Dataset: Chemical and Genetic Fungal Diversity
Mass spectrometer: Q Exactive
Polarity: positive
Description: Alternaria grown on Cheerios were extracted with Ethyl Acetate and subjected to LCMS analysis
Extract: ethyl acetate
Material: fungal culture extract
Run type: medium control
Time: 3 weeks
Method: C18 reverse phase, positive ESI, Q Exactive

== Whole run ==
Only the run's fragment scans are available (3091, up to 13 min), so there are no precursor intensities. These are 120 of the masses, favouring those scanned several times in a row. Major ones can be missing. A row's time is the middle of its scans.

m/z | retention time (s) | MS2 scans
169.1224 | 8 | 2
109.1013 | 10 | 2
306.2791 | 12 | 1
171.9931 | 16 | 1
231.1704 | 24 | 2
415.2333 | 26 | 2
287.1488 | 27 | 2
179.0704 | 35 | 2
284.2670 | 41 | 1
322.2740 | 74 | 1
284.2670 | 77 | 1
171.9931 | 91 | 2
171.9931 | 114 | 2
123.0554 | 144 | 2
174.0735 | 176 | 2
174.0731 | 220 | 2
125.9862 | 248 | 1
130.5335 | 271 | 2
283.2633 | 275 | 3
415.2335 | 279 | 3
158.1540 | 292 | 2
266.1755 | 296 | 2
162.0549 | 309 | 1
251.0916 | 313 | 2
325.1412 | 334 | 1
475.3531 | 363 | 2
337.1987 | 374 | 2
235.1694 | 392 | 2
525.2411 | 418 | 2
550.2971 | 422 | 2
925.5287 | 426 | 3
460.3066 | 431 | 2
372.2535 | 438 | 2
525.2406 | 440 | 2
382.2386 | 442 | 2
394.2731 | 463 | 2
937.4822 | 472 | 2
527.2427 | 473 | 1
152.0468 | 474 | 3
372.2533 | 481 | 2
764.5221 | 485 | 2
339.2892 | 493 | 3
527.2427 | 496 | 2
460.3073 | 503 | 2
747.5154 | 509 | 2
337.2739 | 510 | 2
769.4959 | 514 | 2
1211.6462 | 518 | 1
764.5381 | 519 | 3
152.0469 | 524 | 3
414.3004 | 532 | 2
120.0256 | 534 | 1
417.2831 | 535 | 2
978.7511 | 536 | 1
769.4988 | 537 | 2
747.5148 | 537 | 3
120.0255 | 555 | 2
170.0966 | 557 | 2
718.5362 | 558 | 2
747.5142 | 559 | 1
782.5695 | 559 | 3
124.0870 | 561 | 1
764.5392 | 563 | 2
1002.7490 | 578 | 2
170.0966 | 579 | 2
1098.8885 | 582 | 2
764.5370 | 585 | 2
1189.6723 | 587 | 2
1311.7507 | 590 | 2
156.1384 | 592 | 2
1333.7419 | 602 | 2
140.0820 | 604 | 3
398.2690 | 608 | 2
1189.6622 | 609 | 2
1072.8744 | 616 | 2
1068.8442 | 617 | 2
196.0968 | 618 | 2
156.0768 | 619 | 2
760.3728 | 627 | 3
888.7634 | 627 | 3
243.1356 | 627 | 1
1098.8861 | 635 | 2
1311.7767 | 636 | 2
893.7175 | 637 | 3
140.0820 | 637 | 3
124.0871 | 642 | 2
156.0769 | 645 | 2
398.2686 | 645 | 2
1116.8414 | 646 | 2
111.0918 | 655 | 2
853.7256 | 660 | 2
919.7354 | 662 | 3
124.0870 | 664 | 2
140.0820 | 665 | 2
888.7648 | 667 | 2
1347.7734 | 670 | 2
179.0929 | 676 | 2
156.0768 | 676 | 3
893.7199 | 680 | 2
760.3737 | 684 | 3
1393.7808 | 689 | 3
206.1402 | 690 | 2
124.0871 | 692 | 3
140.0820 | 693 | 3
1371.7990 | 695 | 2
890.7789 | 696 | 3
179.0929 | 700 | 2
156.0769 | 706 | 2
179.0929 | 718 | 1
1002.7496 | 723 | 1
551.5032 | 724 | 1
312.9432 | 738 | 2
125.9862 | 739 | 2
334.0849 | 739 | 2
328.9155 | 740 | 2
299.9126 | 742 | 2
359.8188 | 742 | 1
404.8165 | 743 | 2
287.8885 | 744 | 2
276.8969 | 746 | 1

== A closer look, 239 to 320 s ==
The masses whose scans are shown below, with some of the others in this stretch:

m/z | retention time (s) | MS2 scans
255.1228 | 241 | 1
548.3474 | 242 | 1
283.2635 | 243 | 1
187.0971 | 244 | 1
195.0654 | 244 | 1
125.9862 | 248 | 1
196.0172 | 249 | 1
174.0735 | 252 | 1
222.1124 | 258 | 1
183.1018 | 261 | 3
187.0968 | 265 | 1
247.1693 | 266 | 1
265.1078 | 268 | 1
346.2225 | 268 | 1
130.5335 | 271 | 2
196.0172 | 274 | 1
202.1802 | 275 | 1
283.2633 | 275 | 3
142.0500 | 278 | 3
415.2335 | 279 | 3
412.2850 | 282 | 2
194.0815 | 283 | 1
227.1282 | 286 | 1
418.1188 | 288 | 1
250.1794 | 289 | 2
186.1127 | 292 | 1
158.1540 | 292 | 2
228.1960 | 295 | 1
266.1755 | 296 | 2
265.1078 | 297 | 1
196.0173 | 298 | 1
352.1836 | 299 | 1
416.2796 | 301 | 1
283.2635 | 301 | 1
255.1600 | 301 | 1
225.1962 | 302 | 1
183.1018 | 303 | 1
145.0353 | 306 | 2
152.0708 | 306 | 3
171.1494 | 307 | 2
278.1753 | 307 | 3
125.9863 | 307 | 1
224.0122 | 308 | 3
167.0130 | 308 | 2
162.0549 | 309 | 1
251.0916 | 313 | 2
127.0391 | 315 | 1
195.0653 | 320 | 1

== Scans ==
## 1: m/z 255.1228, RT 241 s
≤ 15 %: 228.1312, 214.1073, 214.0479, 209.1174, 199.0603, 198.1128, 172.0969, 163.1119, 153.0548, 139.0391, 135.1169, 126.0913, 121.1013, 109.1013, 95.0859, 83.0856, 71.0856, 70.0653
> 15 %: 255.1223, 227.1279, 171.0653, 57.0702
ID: Best ion formula, uncertain: C13H19O5+.
Assigned peaks:
m/z 57.0702 C4H9+
m/z 95.0859 C7H11+
m/z 109.1013 C8H13+
m/z 121.1013 C9H13+
m/z 139.0391 C7H7O3+
m/z 153.0548 C8H9O3+
m/z 171.0653 C8H11O4+
m/z 199.0603 C9H11O5+
m/z 227.1279 C12H19O4+
m/z 255.1223 C13H19O5+ (precursor)

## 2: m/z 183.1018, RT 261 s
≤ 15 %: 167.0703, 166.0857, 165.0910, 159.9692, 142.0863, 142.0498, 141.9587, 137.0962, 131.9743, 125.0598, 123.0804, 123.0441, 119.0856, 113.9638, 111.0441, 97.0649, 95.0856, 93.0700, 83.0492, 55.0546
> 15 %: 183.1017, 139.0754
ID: Composition C10H15O3+; not identified further.
Assigned peaks:
m/z 55.0546 C4H7+
m/z 83.0492 C5H7O+
m/z 93.0700 C7H9+
m/z 95.0856 C7H11+
m/z 97.0649 C6H9O+
m/z 111.0441 C6H7O2+
m/z 119.0856 C9H11+
m/z 123.0441 C7H7O2+
m/z 123.0804 C8H11O+
m/z 125.0598 C7H9O2+
m/z 137.0962 C9H13O+
m/z 139.0754 C8H11O2+
m/z 165.0910 C10H13O2+
m/z 167.0703 C9H11O3+
m/z 183.1017 C10H15O3+ (precursor)

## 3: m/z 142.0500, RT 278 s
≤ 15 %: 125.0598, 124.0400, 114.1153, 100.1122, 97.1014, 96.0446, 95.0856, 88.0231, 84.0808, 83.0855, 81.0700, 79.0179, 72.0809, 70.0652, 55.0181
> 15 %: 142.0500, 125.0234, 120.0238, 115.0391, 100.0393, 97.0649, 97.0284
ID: Composition C6H8NO3+; not identified further.
Assigned peaks:
m/z 55.0181 C3H3O+
m/z 70.0652 C4H8N+
m/z 79.0179 C5H3O+
m/z 96.0446 C5H6NO+
m/z 97.0284 C5H5O2+
m/z 100.0393 C4H6NO2+
m/z 115.0391 C5H7O3+
m/z 124.0400 C6H6NO2+
m/z 125.0234 C6H5O3+
m/z 142.0500 C6H8NO3+ (precursor)

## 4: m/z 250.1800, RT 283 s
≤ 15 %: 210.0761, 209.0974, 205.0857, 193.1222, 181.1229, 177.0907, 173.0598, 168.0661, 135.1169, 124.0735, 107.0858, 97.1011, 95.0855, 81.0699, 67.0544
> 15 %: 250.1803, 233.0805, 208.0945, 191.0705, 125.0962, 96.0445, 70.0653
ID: Likely formula C15H23NO2 ([M+H]+, ion C15H24NO2+).
Assigned peaks:
m/z 67.0544 C5H7+
m/z 70.0653 C4H8N+
m/z 81.0699 C6H9+
m/z 95.0855 C7H11+
m/z 96.0445 C5H6NO+
m/z 97.1011 C7H13+
m/z 107.0858 C8H11+
m/z 125.0962 C8H13O+
m/z 135.1169 C10H15+
m/z 177.0907 C11H13O2+
m/z 181.1229 C11H17O2+
m/z 193.1222 C12H17O2+
m/z 250.1803 C15H24NO2+ (precursor)
Possible structures for C15H23NO2 [M+H]+ (probability):
45% 1-(2,3-dihydro-1H-pyrrol-1-yl)-2-methyldec-8-ene-1,3-dione, CC=CCCCCC(=O)C(C)C(=O)N1C=CCC1
5% CC=CCCCCC1=C(C)C(=O)N2CCCC2O1
50% none of these

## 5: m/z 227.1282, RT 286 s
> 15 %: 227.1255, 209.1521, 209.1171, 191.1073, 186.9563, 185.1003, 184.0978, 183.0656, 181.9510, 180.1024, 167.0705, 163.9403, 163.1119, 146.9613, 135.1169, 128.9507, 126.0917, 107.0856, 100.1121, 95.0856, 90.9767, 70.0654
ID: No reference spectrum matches. No formula scored well. Losses from the precursor: H2O to 209.1171, 2 H2O to 191.1073, CH2O2 + H2O to 163.1119, C5H8O4 to 95.0856. Fragments with one fitting formula: 167.0705 C9H11O3+, 163.1119 C11H15O+, 135.1169 C10H15+, 107.0856 C8H11+, 95.0856 C7H11+, 70.0654 C4H8N+. Possible markers: 70.0654 (proline immonium).

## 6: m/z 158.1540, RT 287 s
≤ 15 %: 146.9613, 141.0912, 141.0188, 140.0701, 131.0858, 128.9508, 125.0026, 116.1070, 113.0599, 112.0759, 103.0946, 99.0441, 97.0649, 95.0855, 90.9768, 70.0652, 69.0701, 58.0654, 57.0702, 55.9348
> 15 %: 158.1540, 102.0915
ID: Likely formula C9H19NO ([M+H]+, ion C9H20NO+). This scan alone may not settle the call.
Assigned peaks:
m/z 57.0702 C4H9+
m/z 58.0654 C3H8N+
m/z 95.0855 C7H11+
m/z 102.0915 C5H12NO+
m/z 116.1070 C6H14NO+
m/z 158.1540 C9H20NO+ (precursor)

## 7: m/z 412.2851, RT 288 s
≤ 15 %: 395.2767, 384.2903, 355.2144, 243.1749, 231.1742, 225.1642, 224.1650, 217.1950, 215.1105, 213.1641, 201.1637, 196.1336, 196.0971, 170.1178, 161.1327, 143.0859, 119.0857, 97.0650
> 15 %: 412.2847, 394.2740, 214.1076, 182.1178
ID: Composition C26H38NO3+; not identified further. Class: Prenol lipids.
Assigned peaks:
m/z 97.0650 C6H9O+
m/z 143.0859 C11H11+
m/z 161.1327 C12H17+
m/z 170.1178 C9H16NO2+
m/z 182.1178 C10H16NO2+
m/z 196.0971 C10H14NO3+
m/z 196.1336 C11H18NO2+
m/z 201.1637 C15H21+
m/z 213.1641 C16H21+
m/z 217.1950 C16H25+
m/z 224.1650 C13H22NO2+
m/z 225.1642 C17H21+
m/z 231.1742 C16H23O+
m/z 243.1749 C17H23O+
m/z 384.2903 C25H38NO2+
m/z 394.2740 C26H36NO2+
m/z 412.2847 C26H38NO3+ (precursor)

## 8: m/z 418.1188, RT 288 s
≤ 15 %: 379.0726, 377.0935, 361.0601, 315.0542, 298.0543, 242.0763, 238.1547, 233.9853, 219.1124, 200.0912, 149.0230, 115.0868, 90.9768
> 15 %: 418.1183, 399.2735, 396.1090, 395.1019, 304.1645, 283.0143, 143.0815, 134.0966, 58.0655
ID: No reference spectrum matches. No formula scored well. Fragments with one fitting formula: 149.0230 C8H5O3+, 143.0815 C6H11N2O2+, 134.0966 C9H12N+, 115.0868 C5H11N2O+, 58.0655 C3H8N+.

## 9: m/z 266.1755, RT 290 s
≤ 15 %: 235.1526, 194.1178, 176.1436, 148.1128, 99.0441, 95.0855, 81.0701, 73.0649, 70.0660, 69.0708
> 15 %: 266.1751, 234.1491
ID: Likely formula C15H23NO3 ([M+H]+, ion C15H24NO3+). Class: Benzene and substituted derivatives.
Assigned peaks:
m/z 95.0855 C7H11+
m/z 99.0441 C5H7O2+
m/z 176.1436 C12H18N+
m/z 234.1491 C14H20NO2+
m/z 266.1751 C15H24NO3+ (precursor)
Possible structures for C15H23NO3 [M+H]+ (probability):
38% CCc1cccc(C)c1N(C(=O)CO)C(C)COC
62% none of these

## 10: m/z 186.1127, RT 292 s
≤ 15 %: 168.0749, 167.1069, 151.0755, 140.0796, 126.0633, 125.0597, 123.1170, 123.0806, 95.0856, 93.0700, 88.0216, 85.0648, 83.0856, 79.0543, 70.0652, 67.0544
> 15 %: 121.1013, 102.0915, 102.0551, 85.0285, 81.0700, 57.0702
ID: Likely formula C9H15NO3 ([M+H]+, ion C9H16NO3+).
Assigned peaks:
m/z 57.0702 C4H9+
m/z 67.0544 C5H7+
m/z 70.0652 C4H8N+
m/z 79.0543 C6H7+
m/z 81.0700 C6H9+
m/z 83.0856 C6H11+
m/z 85.0285 C4H5O2+
m/z 85.0648 C5H9O+
m/z 93.0700 C7H9+
m/z 95.0856 C7H11+
m/z 102.0551 C4H8NO2+
m/z 102.0915 C5H12NO+
m/z 123.0806 C8H11O+
m/z 125.0597 C7H9O2+
m/z 151.0755 C9H11O2+
Possible structures for C9H15NO3 [M+H]+ (probability):
7% CC(=O)CC(=O)NC(=O)CC(C)C (in silico)
6% 2-methyl-N-(3-oxobutanoyl)butanamide, CCC(C)C(=O)NC(=O)CC(C)=O
4% N-(3-oxobutanoyl)pentanamide, CCCCC(=O)NC(=O)CC(C)=O
83% none of these

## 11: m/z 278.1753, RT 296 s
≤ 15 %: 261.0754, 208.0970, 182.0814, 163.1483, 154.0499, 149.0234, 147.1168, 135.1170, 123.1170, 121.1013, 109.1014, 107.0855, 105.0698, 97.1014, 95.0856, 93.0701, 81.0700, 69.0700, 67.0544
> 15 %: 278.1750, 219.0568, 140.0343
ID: Likely formula C16H23NO3 ([M+H]+, ion C16H24NO3+).
Assigned peaks:
m/z 67.0544 C5H7+
m/z 69.0700 C5H9+
m/z 81.0700 C6H9+
m/z 93.0701 C7H9+
m/z 95.0856 C7H11+
m/z 97.1014 C7H13+
m/z 105.0698 C8H9+
m/z 107.0855 C8H11+
m/z 109.1014 C8H13+
m/z 121.1013 C9H13+
m/z 123.1170 C9H15+
m/z 135.1170 C10H15+
m/z 140.0343 C6H6NO3+
m/z 147.1168 C11H15+
m/z 149.0234 C8H5O3+
m/z 154.0499 C7H8NO3+
m/z 163.1483 C12H19+
m/z 182.0814 C9H12NO3+
m/z 208.0970 C11H14NO3+
m/z 278.1750 C16H24NO3+ (precursor)
Possible structures for C16H23NO3 [M+H]+ (probability):
18% Cordypyridone B, C=CC1(C)CC(C)CC(C)C1c1c(O)ccn(O)c1=O
8% CC1CC(C)C2c3c(ccn(O)c3=O)OC(C)C2(C)C1
4% Asperpyridone A, COn1ccc2c(c1=O)C1C(C)CC(C)CC1C(C)O2
4% Hypocrellutin A, CC1CC(C)C2c3c(ccn(O)c3=O)OC(C)(C1)C2C
3% Methyl pyridoxatin, C=CC1CC(C)CC(C)C1c1c(O)ccn(OC)c1=O
63% none of these

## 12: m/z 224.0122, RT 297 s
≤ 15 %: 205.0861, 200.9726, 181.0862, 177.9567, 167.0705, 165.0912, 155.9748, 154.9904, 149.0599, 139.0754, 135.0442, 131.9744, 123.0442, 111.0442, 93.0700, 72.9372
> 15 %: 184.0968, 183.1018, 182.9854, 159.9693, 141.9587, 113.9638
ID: Probably not a sample metabolite as such: iron adduct ion, FeC7H10N3O2+.

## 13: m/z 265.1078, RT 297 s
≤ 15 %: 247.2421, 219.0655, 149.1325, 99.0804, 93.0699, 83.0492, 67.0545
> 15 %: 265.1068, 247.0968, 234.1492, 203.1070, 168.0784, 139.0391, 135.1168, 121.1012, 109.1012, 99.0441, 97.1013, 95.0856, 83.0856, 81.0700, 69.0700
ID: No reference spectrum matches. No formula scored well. Losses from the precursor: H2O to 247.0968, C2H6O to 219.0655. Fragments with one fitting formula: 139.0391 C7H7O3+, 135.1168 C10H15+, 121.1012 C9H13+, 109.1012 C8H13+, 99.0804 C6H11O+, 99.0441 C5H7O2+, 97.1013 C7H13+, 95.0856 C7H11+, 93.0699 C7H9+, 83.0856 C6H11+, 83.0492 C5H7O+, 81.0700 C6H9+, 69.0700 C5H9+, 67.0545 C5H7+.

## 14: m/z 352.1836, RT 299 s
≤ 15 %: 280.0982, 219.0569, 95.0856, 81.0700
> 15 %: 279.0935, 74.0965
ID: Best ion formula, uncertain: C19H27O6+. The selected precursor is its M+1 isotope peak.

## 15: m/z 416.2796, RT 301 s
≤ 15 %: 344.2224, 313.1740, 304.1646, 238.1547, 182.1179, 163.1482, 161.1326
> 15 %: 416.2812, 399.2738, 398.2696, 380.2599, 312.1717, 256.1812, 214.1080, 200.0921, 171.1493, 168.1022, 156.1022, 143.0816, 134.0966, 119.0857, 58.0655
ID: Likely formula C25H37NO4 ([M+H]+, ion C25H38NO4+).
Assigned peaks:
m/z 58.0655 C3H8N+
m/z 119.0857 C9H11+
m/z 134.0966 C9H12N+
m/z 156.1022 C8H14NO2+
m/z 161.1326 C12H17+
m/z 163.1482 C12H19+
m/z 168.1022 C9H14NO2+
m/z 182.1179 C10H16NO2+
m/z 200.0921 C9H14NO4+
m/z 214.1080 C10H16NO4+
m/z 312.1717 C20H24O3+•
m/z 344.2224 C21H30NO3+
m/z 380.2599 C25H34NO2+
m/z 398.2696 C25H36NO3+
m/z 416.2812 C25H38NO4+ (precursor)
Possible structures for C25H37NO4 [M+H]+ (probability):
27% CC1CC(C)C2C(C=CC(C3(C)OC3C)C2C(=O)C2=C(O)C(C(C)C)N(C)C2=O)C1
73% none of these

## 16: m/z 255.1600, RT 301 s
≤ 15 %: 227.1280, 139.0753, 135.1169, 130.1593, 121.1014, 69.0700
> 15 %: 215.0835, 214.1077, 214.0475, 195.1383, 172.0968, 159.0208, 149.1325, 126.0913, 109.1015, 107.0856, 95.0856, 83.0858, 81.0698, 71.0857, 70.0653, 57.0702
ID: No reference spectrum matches. No formula scored well. Losses from the precursor: C2H4 to 227.1280, C2H4O2 to 195.1383, C6H10O4 to 109.1015. Fragments with one fitting formula: 149.1325 C11H17+, 135.1169 C10H15+, 121.1014 C9H13+, 109.1015 C8H13+, 107.0856 C8H11+, 95.0856 C7H11+, 83.0858 C6H11+, 81.0698 C6H9+, 71.0857 C5H11+, 70.0653 C4H8N+, 69.0700 C5H9+, 57.0702 C4H9+. Possible markers: 70.0653 (proline immonium).

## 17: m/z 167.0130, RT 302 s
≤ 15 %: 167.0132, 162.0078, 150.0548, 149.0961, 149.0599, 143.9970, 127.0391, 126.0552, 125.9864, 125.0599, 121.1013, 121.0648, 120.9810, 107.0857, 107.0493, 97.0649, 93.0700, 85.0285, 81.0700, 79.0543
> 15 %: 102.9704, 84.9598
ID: Reads as inorganic or metal-containing ion.

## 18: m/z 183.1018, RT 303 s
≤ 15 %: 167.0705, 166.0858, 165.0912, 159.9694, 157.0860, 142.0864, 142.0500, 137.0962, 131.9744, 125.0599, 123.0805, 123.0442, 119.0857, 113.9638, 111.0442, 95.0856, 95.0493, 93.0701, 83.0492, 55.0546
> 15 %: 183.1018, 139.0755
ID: Composition C10H15O3+; not identified further.
Assigned peaks:
m/z 55.0546 C4H7+
m/z 83.0492 C5H7O+
m/z 93.0701 C7H9+
m/z 95.0493 C6H7O+
m/z 95.0856 C7H11+
m/z 111.0442 C6H7O2+
m/z 119.0857 C9H11+
m/z 123.0442 C7H7O2+
m/z 123.0805 C8H11O+
m/z 125.0599 C7H9O2+
m/z 137.0962 C9H13O+
m/z 139.0755 C8H11O2+
m/z 157.0860 C8H13O3+
m/z 165.0912 C10H13O2+
m/z 167.0705 C9H11O3+
m/z 183.1018 C10H15O3+ (precursor)

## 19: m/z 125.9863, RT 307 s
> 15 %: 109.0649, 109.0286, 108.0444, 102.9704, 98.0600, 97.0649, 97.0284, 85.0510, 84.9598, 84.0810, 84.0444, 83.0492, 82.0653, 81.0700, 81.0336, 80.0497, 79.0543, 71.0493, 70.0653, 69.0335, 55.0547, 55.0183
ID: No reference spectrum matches. No formula scored well.

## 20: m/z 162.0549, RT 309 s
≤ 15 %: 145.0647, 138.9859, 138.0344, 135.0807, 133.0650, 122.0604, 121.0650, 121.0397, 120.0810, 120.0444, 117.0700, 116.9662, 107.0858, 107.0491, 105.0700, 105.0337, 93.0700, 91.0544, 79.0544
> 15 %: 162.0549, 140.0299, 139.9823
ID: Best ion formula, uncertain: C9H8NO2+.

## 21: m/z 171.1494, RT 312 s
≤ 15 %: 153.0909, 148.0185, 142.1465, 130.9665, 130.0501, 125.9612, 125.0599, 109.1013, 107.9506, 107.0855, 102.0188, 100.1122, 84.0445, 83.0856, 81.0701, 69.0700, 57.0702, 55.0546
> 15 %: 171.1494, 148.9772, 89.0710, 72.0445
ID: Best ion formula, uncertain: C9H19N2O+.
Assigned peaks:
m/z 55.0546 C4H7+
m/z 57.0702 C4H9+
m/z 69.0700 C5H9+
m/z 72.0445 C3H6NO+
m/z 81.0701 C6H9+
m/z 83.0856 C6H11+
m/z 84.0445 C4H6NO+
m/z 89.0710 C3H9N2O+
m/z 100.1122 C6H14N+
m/z 107.0855 C8H11+
m/z 109.1013 C8H13+
m/z 171.1494 C9H19N2O+ (precursor)
Possible structures for C9H18N2O [M+H]+ (probability):
39% 3-Cyclohexyl-1,1-dimethylurea, CN(C)C(=O)NC1CCCCC1
61% none of these

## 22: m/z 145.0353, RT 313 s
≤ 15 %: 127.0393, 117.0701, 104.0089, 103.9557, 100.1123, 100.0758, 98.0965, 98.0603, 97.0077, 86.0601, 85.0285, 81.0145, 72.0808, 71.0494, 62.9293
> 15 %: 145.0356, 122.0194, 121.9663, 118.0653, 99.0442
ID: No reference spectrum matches. No formula scored well. Fragments with one fitting formula: 99.0442 C5H7O2+, 71.0494 C4H7O+.

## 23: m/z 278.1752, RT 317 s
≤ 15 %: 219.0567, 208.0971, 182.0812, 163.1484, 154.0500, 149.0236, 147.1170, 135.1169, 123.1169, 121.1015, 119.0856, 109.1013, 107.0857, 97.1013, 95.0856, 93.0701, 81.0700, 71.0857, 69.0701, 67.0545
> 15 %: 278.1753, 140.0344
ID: Likely formula C16H23NO3 ([M+H]+, ion C16H24NO3+).
Assigned peaks:
m/z 67.0545 C5H7+
m/z 69.0701 C5H9+
m/z 71.0857 C5H11+
m/z 81.0700 C6H9+
m/z 93.0701 C7H9+
m/z 95.0856 C7H11+
m/z 97.1013 C7H13+
m/z 107.0857 C8H11+
m/z 109.1013 C8H13+
m/z 119.0856 C9H11+
m/z 121.1015 C9H13+
m/z 123.1169 C9H15+
m/z 135.1169 C10H15+
m/z 140.0344 C6H6NO3+
m/z 147.1170 C11H15+
m/z 149.0236 C8H5O3+
m/z 154.0500 C7H8NO3+
m/z 163.1484 C12H19+
m/z 182.0812 C9H12NO3+
m/z 208.0971 C11H14NO3+
m/z 278.1753 C16H24NO3+ (precursor)
Possible structures for C16H23NO3 [M+H]+ (probability):
18% Cordypyridone B, C=CC1(C)CC(C)CC(C)C1c1c(O)ccn(O)c1=O
8% CC1CC(C)C2c3c(ccn(O)c3=O)OC(C)C2(C)C1
4% Asperpyridone A, COn1ccc2c(c1=O)C1C(C)CC(C)CC1C(C)O2
4% Hypocrellutin A, CC1CC(C)C2c3c(ccn(O)c3=O)OC(C)(C1)C2C
3% Methyl pyridoxatin, C=CC1CC(C)CC(C)C1c1c(O)ccn(OC)c1=O
63% none of these

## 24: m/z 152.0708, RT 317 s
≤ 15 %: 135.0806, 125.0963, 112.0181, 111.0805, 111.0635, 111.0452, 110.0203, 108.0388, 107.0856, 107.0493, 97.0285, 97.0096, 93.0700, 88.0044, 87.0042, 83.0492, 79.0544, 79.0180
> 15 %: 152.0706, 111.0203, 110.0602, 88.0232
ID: Likely formula C8H9NO2 ([M+H]+, ion C8H10NO2+). This scan alone may not settle the call.
Assigned peaks:
m/z 79.0180 C5H3O+
m/z 79.0544 C6H7+
m/z 83.0492 C5H7O+
m/z 93.0700 C7H9+
m/z 97.0285 C5H5O2+
m/z 107.0493 C7H7O+
m/z 110.0602 C6H8NO+
m/z 152.0706 C8H10NO2+ (precursor)
Possible structures for C8H9NO2 [M+H]+ (probability):
24% Acetaminophen, CC(=O)Nc1ccc(O)cc1
8% 3-Acetamidophenol, CC(=O)Nc1cccc(O)c1
68% none of these

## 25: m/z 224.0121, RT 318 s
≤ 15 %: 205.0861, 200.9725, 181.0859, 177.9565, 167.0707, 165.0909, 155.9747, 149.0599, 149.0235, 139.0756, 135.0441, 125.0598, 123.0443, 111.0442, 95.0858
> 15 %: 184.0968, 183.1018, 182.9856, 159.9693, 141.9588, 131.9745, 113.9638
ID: Probably not a sample metabolite as such: iron adduct ion, FeC7H10N3O2+.

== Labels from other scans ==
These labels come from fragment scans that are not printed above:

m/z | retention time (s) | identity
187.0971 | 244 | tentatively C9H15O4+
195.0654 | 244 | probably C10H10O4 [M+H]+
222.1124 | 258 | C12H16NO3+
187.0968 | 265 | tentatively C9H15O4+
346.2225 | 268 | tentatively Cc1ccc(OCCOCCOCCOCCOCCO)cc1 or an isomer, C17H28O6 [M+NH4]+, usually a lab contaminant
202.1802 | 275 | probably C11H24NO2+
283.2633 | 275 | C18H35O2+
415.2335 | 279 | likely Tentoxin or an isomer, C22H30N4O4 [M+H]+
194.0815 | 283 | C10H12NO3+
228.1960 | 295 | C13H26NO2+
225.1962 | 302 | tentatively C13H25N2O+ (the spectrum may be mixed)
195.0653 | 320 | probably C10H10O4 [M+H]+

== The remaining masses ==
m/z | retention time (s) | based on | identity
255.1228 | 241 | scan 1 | tentatively C13H19O5+
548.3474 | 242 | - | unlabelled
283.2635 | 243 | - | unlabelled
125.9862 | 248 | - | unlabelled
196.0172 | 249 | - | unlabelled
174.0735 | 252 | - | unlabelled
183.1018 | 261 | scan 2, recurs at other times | C10H15O3+ (perhaps background, or a peak's tail)
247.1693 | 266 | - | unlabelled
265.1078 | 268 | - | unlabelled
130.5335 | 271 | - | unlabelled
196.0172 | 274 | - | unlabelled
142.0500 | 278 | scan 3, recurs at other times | C6H8NO3+ (perhaps background, or a peak's tail)
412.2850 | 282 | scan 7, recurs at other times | C26H38NO3+ (perhaps background, or a peak's tail)
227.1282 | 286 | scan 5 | unlabelled
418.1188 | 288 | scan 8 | unlabelled
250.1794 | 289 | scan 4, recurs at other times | probably C15H23NO2 [M+H]+ (perhaps background, or a peak's tail)
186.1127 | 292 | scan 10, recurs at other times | probably C9H15NO3 [M+H]+ (perhaps background, or a peak's tail)
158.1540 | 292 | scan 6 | probably C9H19NO [M+H]+
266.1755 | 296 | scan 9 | probably C15H23NO3 [M+H]+
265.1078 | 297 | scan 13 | unlabelled
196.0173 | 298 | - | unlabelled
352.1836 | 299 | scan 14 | perhaps an isotope peak of C19H27O6+
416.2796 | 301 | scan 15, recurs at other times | probably C25H37NO4 [M+H]+ (perhaps background, or a peak's tail)
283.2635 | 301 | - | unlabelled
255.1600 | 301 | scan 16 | unlabelled
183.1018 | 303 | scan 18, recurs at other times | C10H15O3+ (perhaps background, or a peak's tail)
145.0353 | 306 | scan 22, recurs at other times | unlabelled (perhaps background, or a peak's tail)
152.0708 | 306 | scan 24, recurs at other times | probably C8H9NO2 [M+H]+ (perhaps background, or a peak's tail)
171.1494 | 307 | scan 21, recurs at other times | tentatively C9H19N2O+ (perhaps background, or a peak's tail)
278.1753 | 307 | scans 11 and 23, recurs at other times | probably C16H23NO3 [M+H]+ (perhaps background, or a peak's tail)
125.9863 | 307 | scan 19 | unlabelled
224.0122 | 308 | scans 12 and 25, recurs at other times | probably an iron adduct ion (perhaps background, or a peak's tail)
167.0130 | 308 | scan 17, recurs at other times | probably an inorganic or metal-containing ion (perhaps background, or a peak's tail)
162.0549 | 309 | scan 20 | tentatively C9H8NO2+
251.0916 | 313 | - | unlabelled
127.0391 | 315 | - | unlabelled